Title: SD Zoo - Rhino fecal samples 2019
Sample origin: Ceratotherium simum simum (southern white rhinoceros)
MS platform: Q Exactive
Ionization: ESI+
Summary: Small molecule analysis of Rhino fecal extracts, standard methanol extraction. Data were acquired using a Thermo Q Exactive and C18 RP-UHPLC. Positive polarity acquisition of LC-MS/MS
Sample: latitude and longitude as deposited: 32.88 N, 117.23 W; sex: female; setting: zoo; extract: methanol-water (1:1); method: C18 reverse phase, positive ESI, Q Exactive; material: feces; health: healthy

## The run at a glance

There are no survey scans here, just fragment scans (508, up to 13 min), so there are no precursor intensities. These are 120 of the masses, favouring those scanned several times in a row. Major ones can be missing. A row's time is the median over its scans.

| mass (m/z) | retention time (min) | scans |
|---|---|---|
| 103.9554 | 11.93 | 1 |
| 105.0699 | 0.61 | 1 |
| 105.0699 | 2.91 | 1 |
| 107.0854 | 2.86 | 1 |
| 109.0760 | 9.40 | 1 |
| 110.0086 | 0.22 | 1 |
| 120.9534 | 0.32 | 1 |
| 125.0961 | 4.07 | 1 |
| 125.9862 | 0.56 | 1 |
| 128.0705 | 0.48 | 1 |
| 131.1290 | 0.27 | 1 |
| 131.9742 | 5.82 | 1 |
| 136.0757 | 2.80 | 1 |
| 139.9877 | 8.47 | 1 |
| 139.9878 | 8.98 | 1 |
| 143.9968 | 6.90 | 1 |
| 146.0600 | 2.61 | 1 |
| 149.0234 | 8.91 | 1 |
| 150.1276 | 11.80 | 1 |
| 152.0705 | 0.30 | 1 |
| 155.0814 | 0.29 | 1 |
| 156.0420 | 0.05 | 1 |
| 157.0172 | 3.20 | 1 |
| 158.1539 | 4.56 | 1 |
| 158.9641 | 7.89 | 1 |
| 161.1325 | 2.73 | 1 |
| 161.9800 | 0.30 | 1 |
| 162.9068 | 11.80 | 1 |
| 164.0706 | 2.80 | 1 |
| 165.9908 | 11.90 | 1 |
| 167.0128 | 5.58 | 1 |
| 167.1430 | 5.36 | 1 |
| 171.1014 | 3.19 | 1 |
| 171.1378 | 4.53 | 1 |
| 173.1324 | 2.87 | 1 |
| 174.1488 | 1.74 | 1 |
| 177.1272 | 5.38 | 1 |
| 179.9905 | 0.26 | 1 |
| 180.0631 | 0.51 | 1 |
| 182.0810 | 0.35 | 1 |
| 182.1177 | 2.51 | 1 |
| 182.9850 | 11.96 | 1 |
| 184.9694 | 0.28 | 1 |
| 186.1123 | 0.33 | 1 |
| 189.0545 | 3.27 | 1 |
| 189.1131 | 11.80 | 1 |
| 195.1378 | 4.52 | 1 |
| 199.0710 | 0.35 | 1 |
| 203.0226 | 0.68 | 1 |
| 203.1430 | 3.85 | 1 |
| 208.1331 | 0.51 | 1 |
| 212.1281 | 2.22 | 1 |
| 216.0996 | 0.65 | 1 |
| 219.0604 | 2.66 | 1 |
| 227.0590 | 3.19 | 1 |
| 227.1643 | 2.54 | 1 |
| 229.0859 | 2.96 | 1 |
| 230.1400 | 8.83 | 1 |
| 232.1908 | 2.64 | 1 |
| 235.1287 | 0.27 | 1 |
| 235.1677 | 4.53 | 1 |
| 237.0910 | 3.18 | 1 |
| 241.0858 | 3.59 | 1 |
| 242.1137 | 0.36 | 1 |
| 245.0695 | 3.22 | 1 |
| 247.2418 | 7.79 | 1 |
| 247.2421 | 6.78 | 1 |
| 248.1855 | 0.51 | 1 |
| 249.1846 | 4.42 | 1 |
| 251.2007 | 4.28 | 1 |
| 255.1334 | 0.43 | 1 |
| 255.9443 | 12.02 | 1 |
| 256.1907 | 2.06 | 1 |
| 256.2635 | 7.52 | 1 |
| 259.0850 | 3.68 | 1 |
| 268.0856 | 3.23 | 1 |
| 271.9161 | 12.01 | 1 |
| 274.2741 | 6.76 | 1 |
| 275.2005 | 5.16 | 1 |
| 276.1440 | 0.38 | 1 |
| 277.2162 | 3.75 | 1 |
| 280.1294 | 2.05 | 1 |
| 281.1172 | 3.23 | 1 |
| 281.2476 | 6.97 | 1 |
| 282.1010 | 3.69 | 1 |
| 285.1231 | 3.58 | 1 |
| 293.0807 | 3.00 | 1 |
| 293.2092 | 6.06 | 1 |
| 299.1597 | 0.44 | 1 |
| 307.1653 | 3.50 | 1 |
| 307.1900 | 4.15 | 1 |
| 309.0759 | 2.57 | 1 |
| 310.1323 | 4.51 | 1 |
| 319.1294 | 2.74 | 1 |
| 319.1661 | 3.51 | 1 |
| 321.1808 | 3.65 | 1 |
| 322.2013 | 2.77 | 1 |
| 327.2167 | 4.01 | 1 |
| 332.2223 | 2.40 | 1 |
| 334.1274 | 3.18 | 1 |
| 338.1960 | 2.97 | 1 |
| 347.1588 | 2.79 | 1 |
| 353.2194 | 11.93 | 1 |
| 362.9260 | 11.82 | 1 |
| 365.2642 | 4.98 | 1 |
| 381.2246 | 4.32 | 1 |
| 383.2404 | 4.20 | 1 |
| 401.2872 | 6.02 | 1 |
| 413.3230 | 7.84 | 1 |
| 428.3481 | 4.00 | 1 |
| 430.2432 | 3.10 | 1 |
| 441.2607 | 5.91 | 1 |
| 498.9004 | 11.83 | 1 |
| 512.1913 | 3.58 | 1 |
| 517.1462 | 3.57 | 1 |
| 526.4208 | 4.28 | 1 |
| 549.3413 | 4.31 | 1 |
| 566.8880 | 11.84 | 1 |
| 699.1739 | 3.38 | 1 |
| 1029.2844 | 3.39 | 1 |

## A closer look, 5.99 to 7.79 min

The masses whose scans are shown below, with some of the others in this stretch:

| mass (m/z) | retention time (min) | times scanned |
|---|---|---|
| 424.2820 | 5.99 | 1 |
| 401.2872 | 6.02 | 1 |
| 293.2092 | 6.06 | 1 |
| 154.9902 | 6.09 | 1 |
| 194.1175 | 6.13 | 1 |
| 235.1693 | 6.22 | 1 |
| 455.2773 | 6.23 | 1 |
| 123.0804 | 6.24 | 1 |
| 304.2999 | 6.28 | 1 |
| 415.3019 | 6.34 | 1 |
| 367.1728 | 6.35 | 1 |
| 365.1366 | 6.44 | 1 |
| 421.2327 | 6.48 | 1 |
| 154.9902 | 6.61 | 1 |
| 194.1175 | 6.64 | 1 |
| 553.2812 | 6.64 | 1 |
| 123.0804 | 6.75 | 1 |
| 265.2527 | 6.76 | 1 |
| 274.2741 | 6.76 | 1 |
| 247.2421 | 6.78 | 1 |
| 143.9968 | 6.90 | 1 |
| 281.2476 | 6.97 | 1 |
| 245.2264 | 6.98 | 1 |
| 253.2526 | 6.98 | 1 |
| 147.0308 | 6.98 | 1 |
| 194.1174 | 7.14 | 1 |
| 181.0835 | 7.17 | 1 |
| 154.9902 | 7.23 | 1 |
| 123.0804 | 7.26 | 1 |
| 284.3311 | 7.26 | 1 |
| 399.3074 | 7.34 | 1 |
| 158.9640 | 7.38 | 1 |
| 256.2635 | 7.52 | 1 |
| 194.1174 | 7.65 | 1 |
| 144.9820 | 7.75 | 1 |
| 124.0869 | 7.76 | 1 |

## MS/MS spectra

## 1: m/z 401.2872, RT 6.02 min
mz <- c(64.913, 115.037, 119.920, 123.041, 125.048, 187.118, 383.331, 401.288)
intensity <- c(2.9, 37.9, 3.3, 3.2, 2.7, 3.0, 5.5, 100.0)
Ion C20H42NaO6+, likely [M+Na]+ of C20H42O6; structure open. A better scan would help confirm this. (p = 0.80).
Peak assignments:
m/z 401.288 C20H42NaO6+ (precursor)
m/z 115.037 C3H8NaO3+

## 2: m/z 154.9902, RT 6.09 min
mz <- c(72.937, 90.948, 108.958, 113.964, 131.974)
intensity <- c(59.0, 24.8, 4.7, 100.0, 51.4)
Likely inorganic or metal-containing ion. (p = 0.80)

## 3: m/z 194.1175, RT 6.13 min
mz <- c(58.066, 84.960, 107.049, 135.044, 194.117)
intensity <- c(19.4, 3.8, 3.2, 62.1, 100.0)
Tentatively (4-carboxyphenyl)methyl-trimethylazanium, C[N+](C)(C)Cc1ccc(C(=O)O)cc1 (C11H16NO2, [M]+). (p = 0.57).
Peak assignments:
m/z 194.117 C11H16NO2+ (precursor)
m/z 135.044 C8H7O2+
m/z 107.049 C7H7O+
m/z 58.066 C3H8N+
Chance of each structure for C11H16NO2 [M]+:
(4-carboxyphenyl)methyl-trimethylazanium, C[N+](C)(C)Cc1ccc(C(=O)O)cc1 (0.57)
(3-carboxyphenyl)methyl-trimethylazanium, C[N+](C)(C)Cc1cccc(C(=O)O)c1 (0.06)
none of these (0.37)

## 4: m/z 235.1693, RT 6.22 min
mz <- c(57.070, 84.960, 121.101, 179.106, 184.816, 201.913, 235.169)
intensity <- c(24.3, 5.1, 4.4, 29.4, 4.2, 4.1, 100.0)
Likely 3,5-Ditert-butyl-4-hydroxybenzaldehyde, CC(C)(C)c1cc(C=O)cc(C(C)(C)C)c1O (C15H22O2, [M+H]+). (p = 0.86).
Peak assignments:
m/z 235.169 C15H23O2+ (precursor)
m/z 179.106 C11H15O2+ (*c1cc(C=O)cc(C(C)(C)C)c1O)
m/z 121.101 C9H13+
m/z 57.070 C4H9+ (*C(C)(C)C)
Chance of each structure for C15H22O2 [M+H]+:
3,5-Ditert-butyl-4-hydroxybenzaldehyde, CC(C)(C)c1cc(C=O)cc(C(C)(C)C)c1O (0.86)
3,5-Di-tert-butylsalicylaldehyde, CC(C)(C)c1cc(C=O)c(O)c(C(C)(C)C)c1 (0.06)
none of these (0.08)

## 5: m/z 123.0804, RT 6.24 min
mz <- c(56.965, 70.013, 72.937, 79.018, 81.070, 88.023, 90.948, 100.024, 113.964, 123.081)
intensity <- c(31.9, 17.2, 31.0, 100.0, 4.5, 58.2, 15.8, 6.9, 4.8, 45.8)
Ion C8H11O+, likely [M+H]+ of C8H10O; structure open. Some main peaks are unassigned, so the spectrum may be mixed.

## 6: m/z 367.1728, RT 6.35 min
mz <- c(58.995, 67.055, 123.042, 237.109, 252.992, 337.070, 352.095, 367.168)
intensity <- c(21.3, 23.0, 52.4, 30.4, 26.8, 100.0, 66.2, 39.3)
Best ion formula, uncertain: C17H28NaO7+. Another ion of the same compound would help confirm this.

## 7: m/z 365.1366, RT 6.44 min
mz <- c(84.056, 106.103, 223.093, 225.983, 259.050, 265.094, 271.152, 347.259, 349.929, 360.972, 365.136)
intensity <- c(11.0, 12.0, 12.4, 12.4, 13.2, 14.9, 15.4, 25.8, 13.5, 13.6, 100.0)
Best ion formula, uncertain: C20H22NaO5+. A better scan would help confirm this.

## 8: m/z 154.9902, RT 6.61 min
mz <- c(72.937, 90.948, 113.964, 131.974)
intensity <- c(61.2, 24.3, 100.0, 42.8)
Likely inorganic or metal-containing ion. (p = 0.80)

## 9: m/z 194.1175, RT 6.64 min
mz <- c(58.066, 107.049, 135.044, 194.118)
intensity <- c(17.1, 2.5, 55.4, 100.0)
Tentatively (4-carboxyphenyl)methyl-trimethylazanium, C[N+](C)(C)Cc1ccc(C(=O)O)cc1 (C11H16NO2, [M]+). (p = 0.57).
Peak assignments:
m/z 194.118 C11H16NO2+ (precursor)
m/z 135.044 C8H7O2+
m/z 107.049 C7H7O+
m/z 58.066 C3H8N+
Chance of each structure for C11H16NO2 [M]+:
(4-carboxyphenyl)methyl-trimethylazanium, C[N+](C)(C)Cc1ccc(C(=O)O)cc1 (0.57)
(3-carboxyphenyl)methyl-trimethylazanium, C[N+](C)(C)Cc1cccc(C(=O)O)c1 (0.06)
none of these (0.37)

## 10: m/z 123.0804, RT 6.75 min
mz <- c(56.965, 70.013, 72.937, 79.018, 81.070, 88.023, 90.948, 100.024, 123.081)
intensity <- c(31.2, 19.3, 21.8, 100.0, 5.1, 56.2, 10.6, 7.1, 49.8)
Ion C8H11O+, likely [M+H]+ of C8H10O; structure open.

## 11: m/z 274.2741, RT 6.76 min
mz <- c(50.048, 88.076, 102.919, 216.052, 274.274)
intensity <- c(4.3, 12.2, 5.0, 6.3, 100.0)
Composition C16H36NO2+; not identified further.

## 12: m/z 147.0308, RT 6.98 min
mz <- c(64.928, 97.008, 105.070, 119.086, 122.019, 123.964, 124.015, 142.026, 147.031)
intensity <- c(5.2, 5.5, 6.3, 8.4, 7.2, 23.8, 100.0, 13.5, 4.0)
Formula: undetermined. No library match.

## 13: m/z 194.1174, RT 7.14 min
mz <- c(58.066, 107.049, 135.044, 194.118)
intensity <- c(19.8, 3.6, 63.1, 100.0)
Tentatively (4-carboxyphenyl)methyl-trimethylazanium, C[N+](C)(C)Cc1ccc(C(=O)O)cc1 (C11H16NO2, [M]+). (p = 0.58).
Peak assignments:
m/z 194.118 C11H16NO2+ (precursor)
m/z 135.044 C8H7O2+
m/z 107.049 C7H7O+
m/z 58.066 C3H8N+
Chance of each structure for C11H16NO2 [M]+:
(4-carboxyphenyl)methyl-trimethylazanium, C[N+](C)(C)Cc1ccc(C(=O)O)cc1 (0.58)
(3-carboxyphenyl)methyl-trimethylazanium, C[N+](C)(C)Cc1cccc(C(=O)O)c1 (0.06)
none of these (0.36)

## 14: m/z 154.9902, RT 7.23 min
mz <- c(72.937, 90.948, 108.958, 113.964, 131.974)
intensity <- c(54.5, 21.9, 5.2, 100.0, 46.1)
Likely inorganic or metal-containing ion. (p = 0.80)

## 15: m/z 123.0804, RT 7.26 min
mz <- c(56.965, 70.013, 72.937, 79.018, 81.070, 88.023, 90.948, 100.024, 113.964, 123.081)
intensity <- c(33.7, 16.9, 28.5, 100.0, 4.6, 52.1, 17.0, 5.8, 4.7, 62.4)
Ion C8H11O+, likely [M+H]+ of C8H10O; structure open.

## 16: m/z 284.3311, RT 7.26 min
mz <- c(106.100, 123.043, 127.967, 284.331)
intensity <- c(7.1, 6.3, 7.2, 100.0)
Best ion formula, uncertain: C19H42N+.

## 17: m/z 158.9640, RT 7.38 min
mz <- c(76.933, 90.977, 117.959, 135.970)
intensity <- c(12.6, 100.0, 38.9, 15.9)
Likely salt cluster ion. (p = 0.80)

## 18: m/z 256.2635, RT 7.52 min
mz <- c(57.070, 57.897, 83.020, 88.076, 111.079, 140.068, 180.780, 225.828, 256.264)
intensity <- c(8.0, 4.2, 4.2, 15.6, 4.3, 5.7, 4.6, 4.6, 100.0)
[M+H]+ of C16H33NO; a weak lead is 4-Dodecylmorpholine, CCCCCCCCCCCCN1CCOCC1 or something close to it.

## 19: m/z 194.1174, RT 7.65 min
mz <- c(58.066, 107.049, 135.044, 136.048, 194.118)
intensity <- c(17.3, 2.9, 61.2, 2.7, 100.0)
Tentatively (4-carboxyphenyl)methyl-trimethylazanium, C[N+](C)(C)Cc1ccc(C(=O)O)cc1 (C11H16NO2, [M]+). (p = 0.58).
Peak assignments:
m/z 194.118 C11H16NO2+ (precursor)
m/z 135.044 C8H7O2+
m/z 107.049 C7H7O+
m/z 58.066 C3H8N+
Chance of each structure for C11H16NO2 [M]+:
(4-carboxyphenyl)methyl-trimethylazanium, C[N+](C)(C)Cc1ccc(C(=O)O)cc1 (0.58)
(3-carboxyphenyl)methyl-trimethylazanium, C[N+](C)(C)Cc1cccc(C(=O)O)c1 (0.06)
none of these (0.36)

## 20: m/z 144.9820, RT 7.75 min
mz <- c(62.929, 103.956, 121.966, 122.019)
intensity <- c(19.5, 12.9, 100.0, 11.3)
Likely inorganic or metal-containing ion. (p = 0.80)

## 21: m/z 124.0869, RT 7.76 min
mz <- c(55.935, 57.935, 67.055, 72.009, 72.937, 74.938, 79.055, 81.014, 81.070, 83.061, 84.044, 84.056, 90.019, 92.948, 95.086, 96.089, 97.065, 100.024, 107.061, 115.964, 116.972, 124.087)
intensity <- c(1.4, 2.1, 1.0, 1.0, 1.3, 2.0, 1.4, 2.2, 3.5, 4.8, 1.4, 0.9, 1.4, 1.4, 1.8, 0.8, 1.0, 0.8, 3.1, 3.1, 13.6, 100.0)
Composition C6H10N3+; not identified further.

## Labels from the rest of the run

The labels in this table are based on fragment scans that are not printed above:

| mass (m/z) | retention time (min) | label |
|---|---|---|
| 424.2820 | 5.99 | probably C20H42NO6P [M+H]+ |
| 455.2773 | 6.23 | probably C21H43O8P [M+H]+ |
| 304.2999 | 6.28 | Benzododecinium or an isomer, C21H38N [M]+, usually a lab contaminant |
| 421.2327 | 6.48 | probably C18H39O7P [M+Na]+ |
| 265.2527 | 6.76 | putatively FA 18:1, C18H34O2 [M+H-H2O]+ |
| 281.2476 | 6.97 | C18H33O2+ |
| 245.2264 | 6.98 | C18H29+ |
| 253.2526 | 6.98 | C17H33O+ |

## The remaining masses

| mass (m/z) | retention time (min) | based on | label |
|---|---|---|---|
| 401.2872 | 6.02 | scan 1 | probably C20H42O6 [M+Na]+ |
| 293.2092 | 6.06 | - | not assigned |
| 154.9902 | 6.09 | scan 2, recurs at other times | probably an inorganic or metal-containing ion (perhaps background, or a peak's tail) |
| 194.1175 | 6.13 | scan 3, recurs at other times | tentatively (4-carboxyphenyl)methyl-trimethylazanium, C11H16NO2 [M]+, usually a lab contaminant (perhaps background, or a peak's tail) |
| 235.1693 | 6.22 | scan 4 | likely 3,5-Ditert-butyl-4-hydroxybenzaldehyde, C15H22O2 [M+H]+, usually a lab contaminant |
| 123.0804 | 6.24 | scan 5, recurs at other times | probably C8H10O [M+H]+ (the spectrum may be mixed) (perhaps background, or a peak's tail) |
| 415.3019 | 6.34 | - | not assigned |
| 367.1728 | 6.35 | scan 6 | tentatively C17H28NaO7+ |
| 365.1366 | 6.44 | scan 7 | tentatively C20H22NaO5+ |
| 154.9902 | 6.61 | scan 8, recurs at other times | probably an inorganic or metal-containing ion (perhaps background, or a peak's tail) |
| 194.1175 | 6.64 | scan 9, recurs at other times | tentatively (4-carboxyphenyl)methyl-trimethylazanium, C11H16NO2 [M]+, usually a lab contaminant (perhaps background, or a peak's tail) |
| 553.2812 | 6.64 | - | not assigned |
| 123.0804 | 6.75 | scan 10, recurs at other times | probably C8H10O [M+H]+ (perhaps background, or a peak's tail) |
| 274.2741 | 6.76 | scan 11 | probably C16H36NO2+ |
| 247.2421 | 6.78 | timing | probably [M+H-2H2O]+ of the molecule that gives 265.2527 (putatively FA 18:1) |
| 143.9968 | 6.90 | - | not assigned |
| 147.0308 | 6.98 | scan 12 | not assigned |
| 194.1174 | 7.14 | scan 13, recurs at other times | tentatively (4-carboxyphenyl)methyl-trimethylazanium, C11H16NO2 [M]+, usually a lab contaminant (perhaps background, or a peak's tail) |
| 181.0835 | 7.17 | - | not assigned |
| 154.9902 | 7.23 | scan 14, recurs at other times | probably an inorganic or metal-containing ion (perhaps background, or a peak's tail) |
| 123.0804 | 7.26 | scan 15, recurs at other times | probably C8H10O [M+H]+ (perhaps background, or a peak's tail) |
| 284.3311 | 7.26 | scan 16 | tentatively C19H42N+ |
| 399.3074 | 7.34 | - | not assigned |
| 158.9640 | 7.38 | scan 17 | probably a salt cluster ion |
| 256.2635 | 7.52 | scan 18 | tentatively 4-Dodecylmorpholine or an isomer, C16H33NO [M+H]+, usually a lab contaminant |
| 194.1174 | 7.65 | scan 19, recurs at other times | tentatively (4-carboxyphenyl)methyl-trimethylazanium, C11H16NO2 [M]+, usually a lab contaminant (perhaps background, or a peak's tail) |
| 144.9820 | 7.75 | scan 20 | probably an inorganic or metal-containing ion |
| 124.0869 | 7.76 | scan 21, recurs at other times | probably C6H10N3+ (perhaps background, or a peak's tail) |

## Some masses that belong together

- At 6.76 min, 2 masses probably come from one molecule, putatively FA 18:1 (C18H34O2): 265.2527 [M+H-H2O]+ and 247.2421 [M+H-2H2O]+.